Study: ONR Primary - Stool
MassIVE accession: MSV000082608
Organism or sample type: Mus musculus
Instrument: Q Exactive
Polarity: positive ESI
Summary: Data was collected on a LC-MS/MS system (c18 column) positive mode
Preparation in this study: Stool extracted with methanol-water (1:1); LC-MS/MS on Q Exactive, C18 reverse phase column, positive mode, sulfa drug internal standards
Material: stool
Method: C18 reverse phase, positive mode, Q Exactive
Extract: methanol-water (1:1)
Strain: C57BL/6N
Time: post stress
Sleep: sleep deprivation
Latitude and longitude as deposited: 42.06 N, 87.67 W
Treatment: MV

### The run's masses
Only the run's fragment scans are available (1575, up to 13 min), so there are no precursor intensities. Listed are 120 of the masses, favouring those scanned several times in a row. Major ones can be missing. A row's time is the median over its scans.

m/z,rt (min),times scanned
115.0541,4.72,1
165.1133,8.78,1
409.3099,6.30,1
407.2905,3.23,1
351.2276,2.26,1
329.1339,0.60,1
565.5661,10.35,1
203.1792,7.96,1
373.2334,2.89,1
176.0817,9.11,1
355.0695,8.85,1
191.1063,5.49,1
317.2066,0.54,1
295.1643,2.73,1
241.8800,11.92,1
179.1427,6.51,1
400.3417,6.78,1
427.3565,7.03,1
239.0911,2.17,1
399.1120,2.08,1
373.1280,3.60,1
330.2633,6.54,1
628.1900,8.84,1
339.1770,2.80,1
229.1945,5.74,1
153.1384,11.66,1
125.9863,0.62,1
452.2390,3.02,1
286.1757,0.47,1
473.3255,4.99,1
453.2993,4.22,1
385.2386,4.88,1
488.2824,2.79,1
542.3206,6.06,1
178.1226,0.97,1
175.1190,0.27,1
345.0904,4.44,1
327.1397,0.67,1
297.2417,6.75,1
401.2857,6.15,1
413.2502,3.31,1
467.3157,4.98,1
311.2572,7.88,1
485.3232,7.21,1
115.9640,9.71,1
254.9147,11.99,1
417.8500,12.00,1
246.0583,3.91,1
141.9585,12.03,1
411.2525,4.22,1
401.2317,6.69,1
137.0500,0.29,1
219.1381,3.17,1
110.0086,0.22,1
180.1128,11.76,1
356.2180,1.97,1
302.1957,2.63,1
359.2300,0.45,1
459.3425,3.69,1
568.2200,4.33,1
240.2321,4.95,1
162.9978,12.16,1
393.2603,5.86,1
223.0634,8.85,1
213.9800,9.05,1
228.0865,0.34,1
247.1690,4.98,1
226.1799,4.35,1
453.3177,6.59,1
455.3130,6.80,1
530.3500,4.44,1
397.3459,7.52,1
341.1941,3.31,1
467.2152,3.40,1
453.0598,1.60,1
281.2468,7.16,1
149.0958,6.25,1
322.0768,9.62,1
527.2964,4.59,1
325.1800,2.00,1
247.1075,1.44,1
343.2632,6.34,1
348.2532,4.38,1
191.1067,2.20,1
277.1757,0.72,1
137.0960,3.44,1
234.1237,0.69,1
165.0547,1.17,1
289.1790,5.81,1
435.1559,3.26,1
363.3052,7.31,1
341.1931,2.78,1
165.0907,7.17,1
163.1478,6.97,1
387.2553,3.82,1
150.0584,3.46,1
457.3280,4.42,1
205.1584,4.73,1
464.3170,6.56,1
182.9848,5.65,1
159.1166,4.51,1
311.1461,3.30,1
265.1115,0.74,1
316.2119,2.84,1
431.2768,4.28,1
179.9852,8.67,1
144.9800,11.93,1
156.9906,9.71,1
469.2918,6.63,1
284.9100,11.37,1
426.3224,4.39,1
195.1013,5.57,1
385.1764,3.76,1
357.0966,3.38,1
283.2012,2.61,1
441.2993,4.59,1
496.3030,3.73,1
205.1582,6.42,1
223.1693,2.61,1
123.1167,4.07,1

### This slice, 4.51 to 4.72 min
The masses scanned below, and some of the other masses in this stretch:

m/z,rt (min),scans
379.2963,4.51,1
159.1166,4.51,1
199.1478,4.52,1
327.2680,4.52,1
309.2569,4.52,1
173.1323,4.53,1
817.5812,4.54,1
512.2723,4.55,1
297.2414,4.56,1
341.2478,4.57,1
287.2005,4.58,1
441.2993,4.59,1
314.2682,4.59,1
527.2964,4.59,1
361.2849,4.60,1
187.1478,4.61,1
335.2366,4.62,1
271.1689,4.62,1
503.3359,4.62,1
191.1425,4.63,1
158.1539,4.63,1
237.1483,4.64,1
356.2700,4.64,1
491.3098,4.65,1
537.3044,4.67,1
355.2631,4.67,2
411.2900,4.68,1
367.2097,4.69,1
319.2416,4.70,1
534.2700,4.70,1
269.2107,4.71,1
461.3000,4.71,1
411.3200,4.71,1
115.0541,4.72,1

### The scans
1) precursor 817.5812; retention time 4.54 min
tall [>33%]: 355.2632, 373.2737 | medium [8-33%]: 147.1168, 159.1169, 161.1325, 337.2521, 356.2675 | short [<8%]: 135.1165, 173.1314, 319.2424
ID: Ion formula C48H81O10+; adduct and structure open. Class: Steroids and steroid derivatives.
Fragment ions:
  373.2737 = C24H37O3+
  355.2632 = C24H35O2+
  337.2521 = C24H33O+
  319.2424 = C24H31+
  173.1314 = C13H17+
  161.1325 = C12H17+
  159.1169 = C12H15+
  147.1168 = C11H15+
  135.1165 = C10H15+

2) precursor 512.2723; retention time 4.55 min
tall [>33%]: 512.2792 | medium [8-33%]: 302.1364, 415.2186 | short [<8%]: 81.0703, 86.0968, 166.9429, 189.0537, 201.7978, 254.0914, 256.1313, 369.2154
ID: Fragments with one fitting formula: 86.0968 C5H12N+, 81.0703 C6H9+. Ranked ion formulas (unconfirmed): C26H39N3NaO6+, score 0.13.

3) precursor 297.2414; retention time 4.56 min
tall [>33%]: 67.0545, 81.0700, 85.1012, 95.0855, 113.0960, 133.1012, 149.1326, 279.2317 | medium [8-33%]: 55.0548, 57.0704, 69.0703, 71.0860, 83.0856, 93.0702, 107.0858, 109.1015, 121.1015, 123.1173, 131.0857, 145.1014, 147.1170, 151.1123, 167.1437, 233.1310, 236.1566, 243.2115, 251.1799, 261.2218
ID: Ion formula C18H33O3+; adduct and structure open.
Fragment ions:
  279.2317 = C18H31O2+ loss of H2O
  261.2218 = C18H29O+ loss of 2 H2O
  243.2115 = C18H27+ loss of 3 H2O
  167.1437 = C11H19O+
  151.1123 = C10H15O+
  149.1326 = C11H17+
  147.1170 = C11H15+
  145.1014 = C11H13+
  133.1012 = C10H13+
  131.0857 = C10H11+
  123.1173 = C9H15+
  121.1015 = C9H13+
  113.0960 = C7H13O+
  109.1015 = C8H13+
  107.0858 = C8H11+
  95.0855 = C7H11+
  93.0702 = C7H9+
  85.1012 = C6H13+
  83.0856 = C6H11+
  81.0700 = C6H9+
  71.0860 = C5H11+
  69.0703 = C5H9+
  67.0545 = C5H7+
  57.0704 = C4H9+
  55.0548 = C4H7+

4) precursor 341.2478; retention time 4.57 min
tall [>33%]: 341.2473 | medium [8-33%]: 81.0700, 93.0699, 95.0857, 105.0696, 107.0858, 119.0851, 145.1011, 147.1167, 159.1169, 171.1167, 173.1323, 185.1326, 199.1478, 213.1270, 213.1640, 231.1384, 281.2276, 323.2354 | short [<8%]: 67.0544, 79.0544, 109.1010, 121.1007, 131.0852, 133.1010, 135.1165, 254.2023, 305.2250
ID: Likely formula C23H36O4 ([M+H-2H2O]+, ion C23H33O2+). Class: Steroids and steroid derivatives.
Fragment ions:
  341.2473 = C23H33O2+ (precursor)
  323.2354 = C23H31O+ loss of H2O
  305.2250 = C23H29+ loss of 2 H2O
  254.2023 = C19H26+•
  231.1384 = C15H19O2+
  213.1640 = C16H21+
  213.1270 = C15H17O+
  199.1478 = C15H19+
  185.1326 = C14H17+
  173.1323 = C13H17+
  171.1167 = C13H15+
  159.1169 = C12H15+
  147.1167 = C11H15+
  145.1011 = C11H13+
  135.1165 = C10H15+
  133.1010 = C10H13+
  131.0852 = C10H11+
  121.1007 = C9H13+
  119.0851 = C9H11+
  109.1010 = C8H13+
  107.0858 = C8H11+
  105.0696 = C8H9+
  95.0857 = C7H11+
  93.0699 = C7H9+
  81.0700 = C6H9+
  79.0544 = C6H7+
  67.0544 = C5H7+
Possible structures for C23H36O4 [M+H-2H2O]+ (probability):
  CC(CC(=O)O)C1CCC2C3C=CC4CC(O)CCC4(C)C3CC(O)C12C (8%)
  CC(CC(=O)O)C1C=CC2C3C(O)CC4CC(O)CCC4(C)C3CCC12C (in silico) (3%)
  other (89%)

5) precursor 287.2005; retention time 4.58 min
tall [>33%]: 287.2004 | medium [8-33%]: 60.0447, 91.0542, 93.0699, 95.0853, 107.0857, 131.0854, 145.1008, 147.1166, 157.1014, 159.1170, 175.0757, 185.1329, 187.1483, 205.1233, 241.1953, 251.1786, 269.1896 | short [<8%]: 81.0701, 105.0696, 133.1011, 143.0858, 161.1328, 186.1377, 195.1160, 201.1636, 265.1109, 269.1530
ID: Ion formula C19H27O2+; adduct and structure open.
Fragment ions:
  287.2004 = C19H27O2+ (precursor)
  269.1896 = C19H25O+ loss of H2O
  251.1786 = C19H23+ loss of 2 H2O
  241.1953 = C18H25+ loss of CH2O2
  201.1636 = C15H21+ loss of C4H6O2
  187.1483 = C14H19+
  185.1329 = C14H17+
  175.0757 = C11H11O2+
  161.1328 = C12H17+
  159.1170 = C12H15+
  157.1014 = C12H13+
  147.1166 = C11H15+
  145.1008 = C11H13+
  143.0858 = C11H11+
  133.1011 = C10H13+
  131.0854 = C10H11+
  107.0857 = C8H11+
  105.0696 = C8H9+
  95.0853 = C7H11+
  93.0699 = C7H9+
  91.0542 = C7H7+
  81.0701 = C6H9+

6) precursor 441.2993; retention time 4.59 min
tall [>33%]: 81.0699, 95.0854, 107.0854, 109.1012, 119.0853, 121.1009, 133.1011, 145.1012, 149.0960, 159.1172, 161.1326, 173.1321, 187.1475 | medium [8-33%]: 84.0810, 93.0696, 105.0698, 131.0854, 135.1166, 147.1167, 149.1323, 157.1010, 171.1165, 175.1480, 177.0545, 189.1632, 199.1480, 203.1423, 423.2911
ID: Fragments with one fitting formula: 173.1321 C13H17+, 171.1165 C13H15+, 161.1326 C12H17+, 159.1172 C12H15+, 157.1010 C12H13+, 149.1323 C11H17+, 149.0960 C10H13O+, 147.1167 C11H15+, 145.1012 C11H13+, 135.1166 C10H15+, 133.1011 C10H13+, 131.0854 C10H11+, 121.1009 C9H13+, 119.0853 C9H11+, 109.1012 C8H13+, 107.0854 C8H11+, 105.0698 C8H9+, 95.0854 C7H11+, 93.0696 C7H9+, 84.0810 C5H10N+, 81.0699 C6H9+.

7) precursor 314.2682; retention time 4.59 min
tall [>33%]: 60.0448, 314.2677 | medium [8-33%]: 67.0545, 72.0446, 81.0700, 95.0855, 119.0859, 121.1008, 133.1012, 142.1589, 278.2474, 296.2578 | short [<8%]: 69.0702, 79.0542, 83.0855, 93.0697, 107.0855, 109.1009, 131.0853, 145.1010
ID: Ion formula C18H36NO3+; adduct and structure open.
Fragment ions:
  314.2677 = C18H36NO3+ (precursor)
  296.2578 = C18H34NO2+ loss of H2O
  278.2474 = C18H32NO+ loss of 2 H2O
  145.1010 = C11H13+
  142.1589 = C9H20N+
  133.1012 = C10H13+
  131.0853 = C10H11+
  121.1008 = C9H13+
  119.0859 = C9H11+
  109.1009 = C8H13+
  107.0855 = C8H11+
  95.0855 = C7H11+
  93.0697 = C7H9+
  83.0855 = C6H11+
  81.0700 = C6H9+
  79.0542 = C6H7+
  72.0446 = C3H6NO+
  69.0702 = C5H9+
  67.0545 = C5H7+
  60.0448 = C2H6NO+
Possible structures for C18H35NO3 [M+H]+ (probability):
  12-[5-hydroxy-6-(hydroxymethyl)piperidin-2-yl]dodecan-2-one, CC(=O)CCCCCCCCCCC1CCC(O)C(CO)N1 (6%)
  Prosopinine, CCC(=O)CCCCCCCCCC1CCC(O)C(CO)N1 (5%)
  12-[5-hydroxy-6-(hydroxymethyl)piperidin-2-yl]dodecan-6-one, CCCCCC(=O)CCCCCCC1CCC(O)C(CO)N1 (4%)
  other (85%)

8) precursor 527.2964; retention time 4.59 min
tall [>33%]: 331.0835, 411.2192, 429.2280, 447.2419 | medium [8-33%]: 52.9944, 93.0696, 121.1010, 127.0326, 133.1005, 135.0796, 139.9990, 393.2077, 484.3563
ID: Tentative composition C29H44NaO7+. This ion alone may not settle the call.

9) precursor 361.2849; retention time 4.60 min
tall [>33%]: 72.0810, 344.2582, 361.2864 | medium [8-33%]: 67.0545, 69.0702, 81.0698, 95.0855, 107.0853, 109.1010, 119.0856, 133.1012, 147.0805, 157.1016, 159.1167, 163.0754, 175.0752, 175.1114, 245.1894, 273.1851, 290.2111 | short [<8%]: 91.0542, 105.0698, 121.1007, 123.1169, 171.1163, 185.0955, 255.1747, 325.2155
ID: Ion formula C22H37N2O2+; adduct and structure open.
Fragment ions:
  361.2864 = C22H37N2O2+ (precursor)
  344.2582 = C22H34NO2+ loss of NH3
  290.2111 = C18H28NO2+ loss of C4H9N
  273.1851 = C18H25O2+ loss of C4H12N2
  245.1894 = C17H25O+
  185.0955 = C13H13O+
  175.1114 = C12H15O+
  175.0752 = C11H11O2+
  171.1163 = C13H15+
  163.0754 = C10H11O2+
  159.1167 = C12H15+
  157.1016 = C12H13+
  147.0805 = C10H11O+
  133.1012 = C10H13+
  123.1169 = C9H15+
  121.1007 = C9H13+
  119.0856 = C9H11+
  109.1010 = C8H13+
  107.0853 = C8H11+
  105.0698 = C8H9+
  95.0855 = C7H11+
  91.0542 = C7H7+
  81.0698 = C6H9+
  72.0810 = C4H10N+
  69.0702 = C5H9+
  67.0545 = C5H7+

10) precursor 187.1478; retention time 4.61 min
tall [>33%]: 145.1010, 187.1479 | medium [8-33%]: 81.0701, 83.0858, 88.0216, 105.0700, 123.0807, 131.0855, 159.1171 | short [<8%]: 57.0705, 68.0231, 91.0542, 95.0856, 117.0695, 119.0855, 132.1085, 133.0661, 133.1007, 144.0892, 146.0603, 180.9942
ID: Ion formula C14H19+; adduct and structure open.
Fragment ions:
  187.1479 = C14H19+ (precursor)
  159.1171 = C12H15+ loss of C2H4
  145.1010 = C11H13+ loss of C3H6
  133.1007 = C10H13+ loss of C4H6
  131.0855 = C10H11+ loss of C4H8
  119.0855 = C9H11+ loss of C5H8
  117.0695 = C9H9+ loss of C5H10
  105.0700 = C8H9+ loss of C6H10
  95.0856 = C7H11+ loss of C7H8
  91.0542 = C7H7+ loss of C7H12
  83.0858 = C6H11+
  81.0701 = C6H9+
  57.0705 = C4H9+

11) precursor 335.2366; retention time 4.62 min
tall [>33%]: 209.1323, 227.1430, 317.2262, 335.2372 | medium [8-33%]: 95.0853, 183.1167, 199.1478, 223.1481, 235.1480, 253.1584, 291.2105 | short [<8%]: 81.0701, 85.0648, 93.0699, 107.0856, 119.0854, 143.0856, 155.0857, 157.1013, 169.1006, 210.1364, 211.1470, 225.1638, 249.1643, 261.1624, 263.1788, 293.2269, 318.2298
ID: Tentative composition C24H31O+.
Fragment ions:
  335.2372 = C24H31O+ (precursor)
  317.2262 = C24H29+ loss of H2O
  293.2269 = C22H29+ loss of C2H2O
  291.2105 = C22H27+ loss of C2H4O
  263.1788 = C20H23+ loss of C4H8O
  261.1624 = C20H21+ loss of C4H10O
  253.1584 = C18H21O+ loss of C6H10
  249.1643 = C19H21+ loss of C5H10O
  235.1480 = C18H19+
  227.1430 = C16H19O+
  225.1638 = C17H21+
  223.1481 = C17H19+
  209.1323 = C16H17+
  199.1478 = C15H19+
  183.1167 = C14H15+
  169.1006 = C13H13+
  157.1013 = C12H13+
  155.0857 = C12H11+
  143.0856 = C11H11+
  119.0854 = C9H11+
  107.0856 = C8H11+
  95.0853 = C7H11+
  93.0699 = C7H9+
  85.0648 = C5H9O+
  81.0701 = C6H9+

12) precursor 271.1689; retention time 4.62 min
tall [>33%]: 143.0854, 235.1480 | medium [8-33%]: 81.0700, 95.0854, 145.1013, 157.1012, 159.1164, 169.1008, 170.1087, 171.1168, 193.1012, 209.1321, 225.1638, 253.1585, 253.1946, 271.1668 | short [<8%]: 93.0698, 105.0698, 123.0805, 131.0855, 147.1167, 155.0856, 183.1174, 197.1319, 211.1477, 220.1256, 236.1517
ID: Ion formula C18H23O2+; adduct and structure open.
Fragment ions:
  271.1668 = C18H23O2+ (precursor)
  253.1585 = C18H21O+ loss of H2O
  235.1480 = C18H19+ loss of 2 H2O
  225.1638 = C17H21+ loss of CH2O2
  211.1477 = C16H19+ loss of C2H4O2
  209.1321 = C16H17+ loss of C2H6O2
  197.1319 = C15H17+ loss of C3H6O2
  193.1012 = C15H13+
  183.1174 = C14H15+ loss of C4H8O2
  171.1168 = C13H15+
  170.1087 = C13H14+•
  169.1008 = C13H13+
  159.1164 = C12H15+
  157.1012 = C12H13+
  155.0856 = C12H11+
  147.1167 = C11H15+
  145.1013 = C11H13+
  143.0854 = C11H11+
  131.0855 = C10H11+
  123.0805 = C8H11O+
  105.0698 = C8H9+
  95.0854 = C7H11+
  93.0698 = C7H9+
  81.0700 = C6H9+

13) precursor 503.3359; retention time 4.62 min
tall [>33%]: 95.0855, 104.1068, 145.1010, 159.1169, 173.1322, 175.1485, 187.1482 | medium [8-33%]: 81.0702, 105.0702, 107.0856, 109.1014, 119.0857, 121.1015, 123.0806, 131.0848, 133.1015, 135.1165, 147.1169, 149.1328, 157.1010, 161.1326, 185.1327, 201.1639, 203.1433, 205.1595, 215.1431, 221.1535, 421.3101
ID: Ion formula C30H47O6+; adduct and structure open.
Fragment ions:
  421.3101 = C29H41O2+
  221.1535 = C14H21O2+
  215.1431 = C15H19O+
  205.1595 = C14H21O+
  203.1433 = C14H19O+
  201.1639 = C15H21+
  187.1482 = C14H19+
  185.1327 = C14H17+
  175.1485 = C13H19+
  173.1322 = C13H17+
  161.1326 = C12H17+
  159.1169 = C12H15+
  157.1010 = C12H13+
  149.1328 = C11H17+
  147.1169 = C11H15+
  145.1010 = C11H13+
  135.1165 = C10H15+
  133.1015 = C10H13+
  131.0848 = C10H11+
  123.0806 = C8H11O+
  121.1015 = C9H13+
  119.0857 = C9H11+
  109.1014 = C8H13+
  107.0856 = C8H11+
  105.0702 = C8H9+
  95.0855 = C7H11+
  81.0702 = C6H9+

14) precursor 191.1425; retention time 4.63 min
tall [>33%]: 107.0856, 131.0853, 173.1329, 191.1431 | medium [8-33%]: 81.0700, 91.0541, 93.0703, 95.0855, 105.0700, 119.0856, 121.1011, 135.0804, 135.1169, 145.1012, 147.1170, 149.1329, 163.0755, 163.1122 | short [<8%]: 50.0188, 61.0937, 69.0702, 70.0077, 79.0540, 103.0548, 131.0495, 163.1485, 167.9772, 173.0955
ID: Ion formula C13H19O+; adduct and structure open.
Fragment ions:
  191.1431 = C13H19O+ (precursor)
  173.1329 = C13H17+ loss of H2O
  163.1485 = C12H19+ loss of CO
  163.1122 = C11H15O+ loss of C2H4
  149.1329 = C11H17+ loss of C2H2O
  147.1170 = C11H15+ loss of C2H4O
  145.1012 = C11H13+ loss of C2H6O
  135.1169 = C10H15+ loss of C3H4O
  135.0804 = C9H11O+ loss of C4H8
  131.0853 = C10H11+ loss of C3H8O
  121.1011 = C9H13+ loss of C4H6O
  119.0856 = C9H11+ loss of C4H8O
  107.0856 = C8H11+ loss of C5H8O
  105.0700 = C8H9+ loss of C5H10O
  103.0548 = C8H7+ loss of C5H12O
  95.0855 = C7H11+ loss of C6H8O
  93.0703 = C7H9+ loss of C6H10O
  91.0541 = C7H7+
  81.0700 = C6H9+
  79.0540 = C6H7+
  69.0702 = C5H9+

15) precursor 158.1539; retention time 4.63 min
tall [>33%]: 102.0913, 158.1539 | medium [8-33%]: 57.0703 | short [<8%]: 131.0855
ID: Likely formula C9H19NO ([M+H]+, ion C9H20NO+).
Fragment ions:
  158.1539 = C9H20NO+ (precursor)
  102.0913 = C5H12NO+ loss of C4H8
  57.0703 = C4H9+

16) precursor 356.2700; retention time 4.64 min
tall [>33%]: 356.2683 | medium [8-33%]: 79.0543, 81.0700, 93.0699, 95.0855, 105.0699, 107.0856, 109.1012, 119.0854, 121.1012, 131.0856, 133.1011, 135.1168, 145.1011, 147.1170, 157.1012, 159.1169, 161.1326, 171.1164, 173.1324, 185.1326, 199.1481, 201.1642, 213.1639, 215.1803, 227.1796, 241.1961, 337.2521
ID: Fragments with one fitting formula: 173.1324 C13H17+, 171.1164 C13H15+, 161.1326 C12H17+, 159.1169 C12H15+, 157.1012 C12H13+, 147.1170 C11H15+, 145.1011 C11H13+, 135.1168 C10H15+, 133.1011 C10H13+, 131.0856 C10H11+, 121.1012 C9H13+, 119.0854 C9H11+, 109.1012 C8H13+, 107.0856 C8H11+, 105.0699 C8H9+, 95.0855 C7H11+, 93.0699 C7H9+, 81.0700 C6H9+, 79.0543 C6H7+. Ranked ion formulas (unconfirmed): C22H34N3O+, score 0.12.

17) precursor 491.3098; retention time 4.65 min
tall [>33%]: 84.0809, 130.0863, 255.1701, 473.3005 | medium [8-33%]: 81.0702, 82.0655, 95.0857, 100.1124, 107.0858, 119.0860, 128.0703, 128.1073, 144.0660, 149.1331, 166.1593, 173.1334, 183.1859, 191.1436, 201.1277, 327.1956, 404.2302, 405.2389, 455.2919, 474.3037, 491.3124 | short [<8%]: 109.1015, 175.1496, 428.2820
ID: Tentative composition C27H43N2O6+.
Fragment ions:
  491.3124 = C27H43N2O6+ (precursor)
  473.3005 = C27H41N2O5+ loss of H2O
  455.2919 = C27H39N2O4+ loss of 2 H2O
  405.2389 = C22H33N2O5+ loss of C5H10O
  404.2302 = C22H32N2O5+•
  327.1956 = C21H27O3+
  255.1701 = C13H23N2O3+
  201.1277 = C14H17O+
  191.1436 = C13H19O+
  183.1859 = C11H23N2+
  166.1593 = C11H20N+
  149.1331 = C11H17+
  144.0660 = C6H10NO3+
  130.0863 = C6H12NO2+
  128.1073 = C7H14NO+
  128.0703 = C6H10NO2+
  119.0860 = C9H11+
  109.1015 = C8H13+
  107.0858 = C8H11+
  100.1124 = C6H14N+
  95.0857 = C7H11+
  84.0809 = C5H10N+
  82.0655 = C5H8N+
  81.0702 = C6H9+

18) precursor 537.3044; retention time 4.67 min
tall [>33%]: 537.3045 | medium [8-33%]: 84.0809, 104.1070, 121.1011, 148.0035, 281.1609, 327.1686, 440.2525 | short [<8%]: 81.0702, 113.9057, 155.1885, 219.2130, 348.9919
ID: Likely formula C28H42N4O5 ([M+Na]+, ion C28H42N4NaO5+). This ion alone may not settle the call.
Fragment ions:
  537.3045 = C28H42N4NaO5+ (precursor)
  327.1686 = C17H24N2NaO3+
  281.1609 = C13H21N4O3+
  121.1011 = C9H13+
  104.1070 = C5H14NO+
  84.0809 = C5H10N+
  81.0702 = C6H9+

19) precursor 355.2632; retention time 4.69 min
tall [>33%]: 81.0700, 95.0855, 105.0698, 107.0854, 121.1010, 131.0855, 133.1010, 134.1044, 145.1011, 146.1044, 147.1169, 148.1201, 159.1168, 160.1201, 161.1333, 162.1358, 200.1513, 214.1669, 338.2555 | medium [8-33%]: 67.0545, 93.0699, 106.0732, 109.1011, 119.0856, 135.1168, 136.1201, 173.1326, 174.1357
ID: Tentative composition C24H35O2+.
Fragment ions:
  173.1326 = C13H17+
  161.1333 = C12H17+
  159.1168 = C12H15+
  147.1169 = C11H15+
  145.1011 = C11H13+
  135.1168 = C10H15+
  133.1010 = C10H13+
  131.0855 = C10H11+
  121.1010 = C9H13+
  119.0856 = C9H11+
  109.1011 = C8H13+
  107.0854 = C8H11+
  105.0698 = C8H9+
  95.0855 = C7H11+
  93.0699 = C7H9+
  81.0700 = C6H9+
  67.0545 = C5H7+

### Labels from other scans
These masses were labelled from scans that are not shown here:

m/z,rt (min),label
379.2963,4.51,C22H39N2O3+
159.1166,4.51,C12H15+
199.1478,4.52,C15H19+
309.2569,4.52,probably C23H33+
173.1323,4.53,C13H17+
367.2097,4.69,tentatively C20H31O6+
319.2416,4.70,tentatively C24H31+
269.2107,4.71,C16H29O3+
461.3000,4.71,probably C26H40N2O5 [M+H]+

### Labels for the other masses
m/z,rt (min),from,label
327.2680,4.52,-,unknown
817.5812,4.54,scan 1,C48H81O10+
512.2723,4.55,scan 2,unknown
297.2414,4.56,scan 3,C18H33O3+
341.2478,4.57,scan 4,probably C23H36O4 [M+H-2H2O]+
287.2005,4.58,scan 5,C19H27O2+
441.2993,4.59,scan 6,unknown
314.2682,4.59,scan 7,C18H36NO3+
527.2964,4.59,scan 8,tentatively C29H44NaO7+
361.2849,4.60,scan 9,C22H37N2O2+
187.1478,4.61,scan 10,C14H19+
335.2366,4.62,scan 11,tentatively C24H31O+
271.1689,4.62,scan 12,C18H23O2+
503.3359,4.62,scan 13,C30H47O6+
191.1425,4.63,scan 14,C13H19O+
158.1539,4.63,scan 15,probably C9H19NO [M+H]+
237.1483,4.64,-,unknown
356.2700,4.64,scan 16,unknown
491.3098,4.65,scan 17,tentatively C27H43N2O6+
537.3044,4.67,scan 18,probably C28H42N4O5 [M+Na]+
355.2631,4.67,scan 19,tentatively C24H35O2+
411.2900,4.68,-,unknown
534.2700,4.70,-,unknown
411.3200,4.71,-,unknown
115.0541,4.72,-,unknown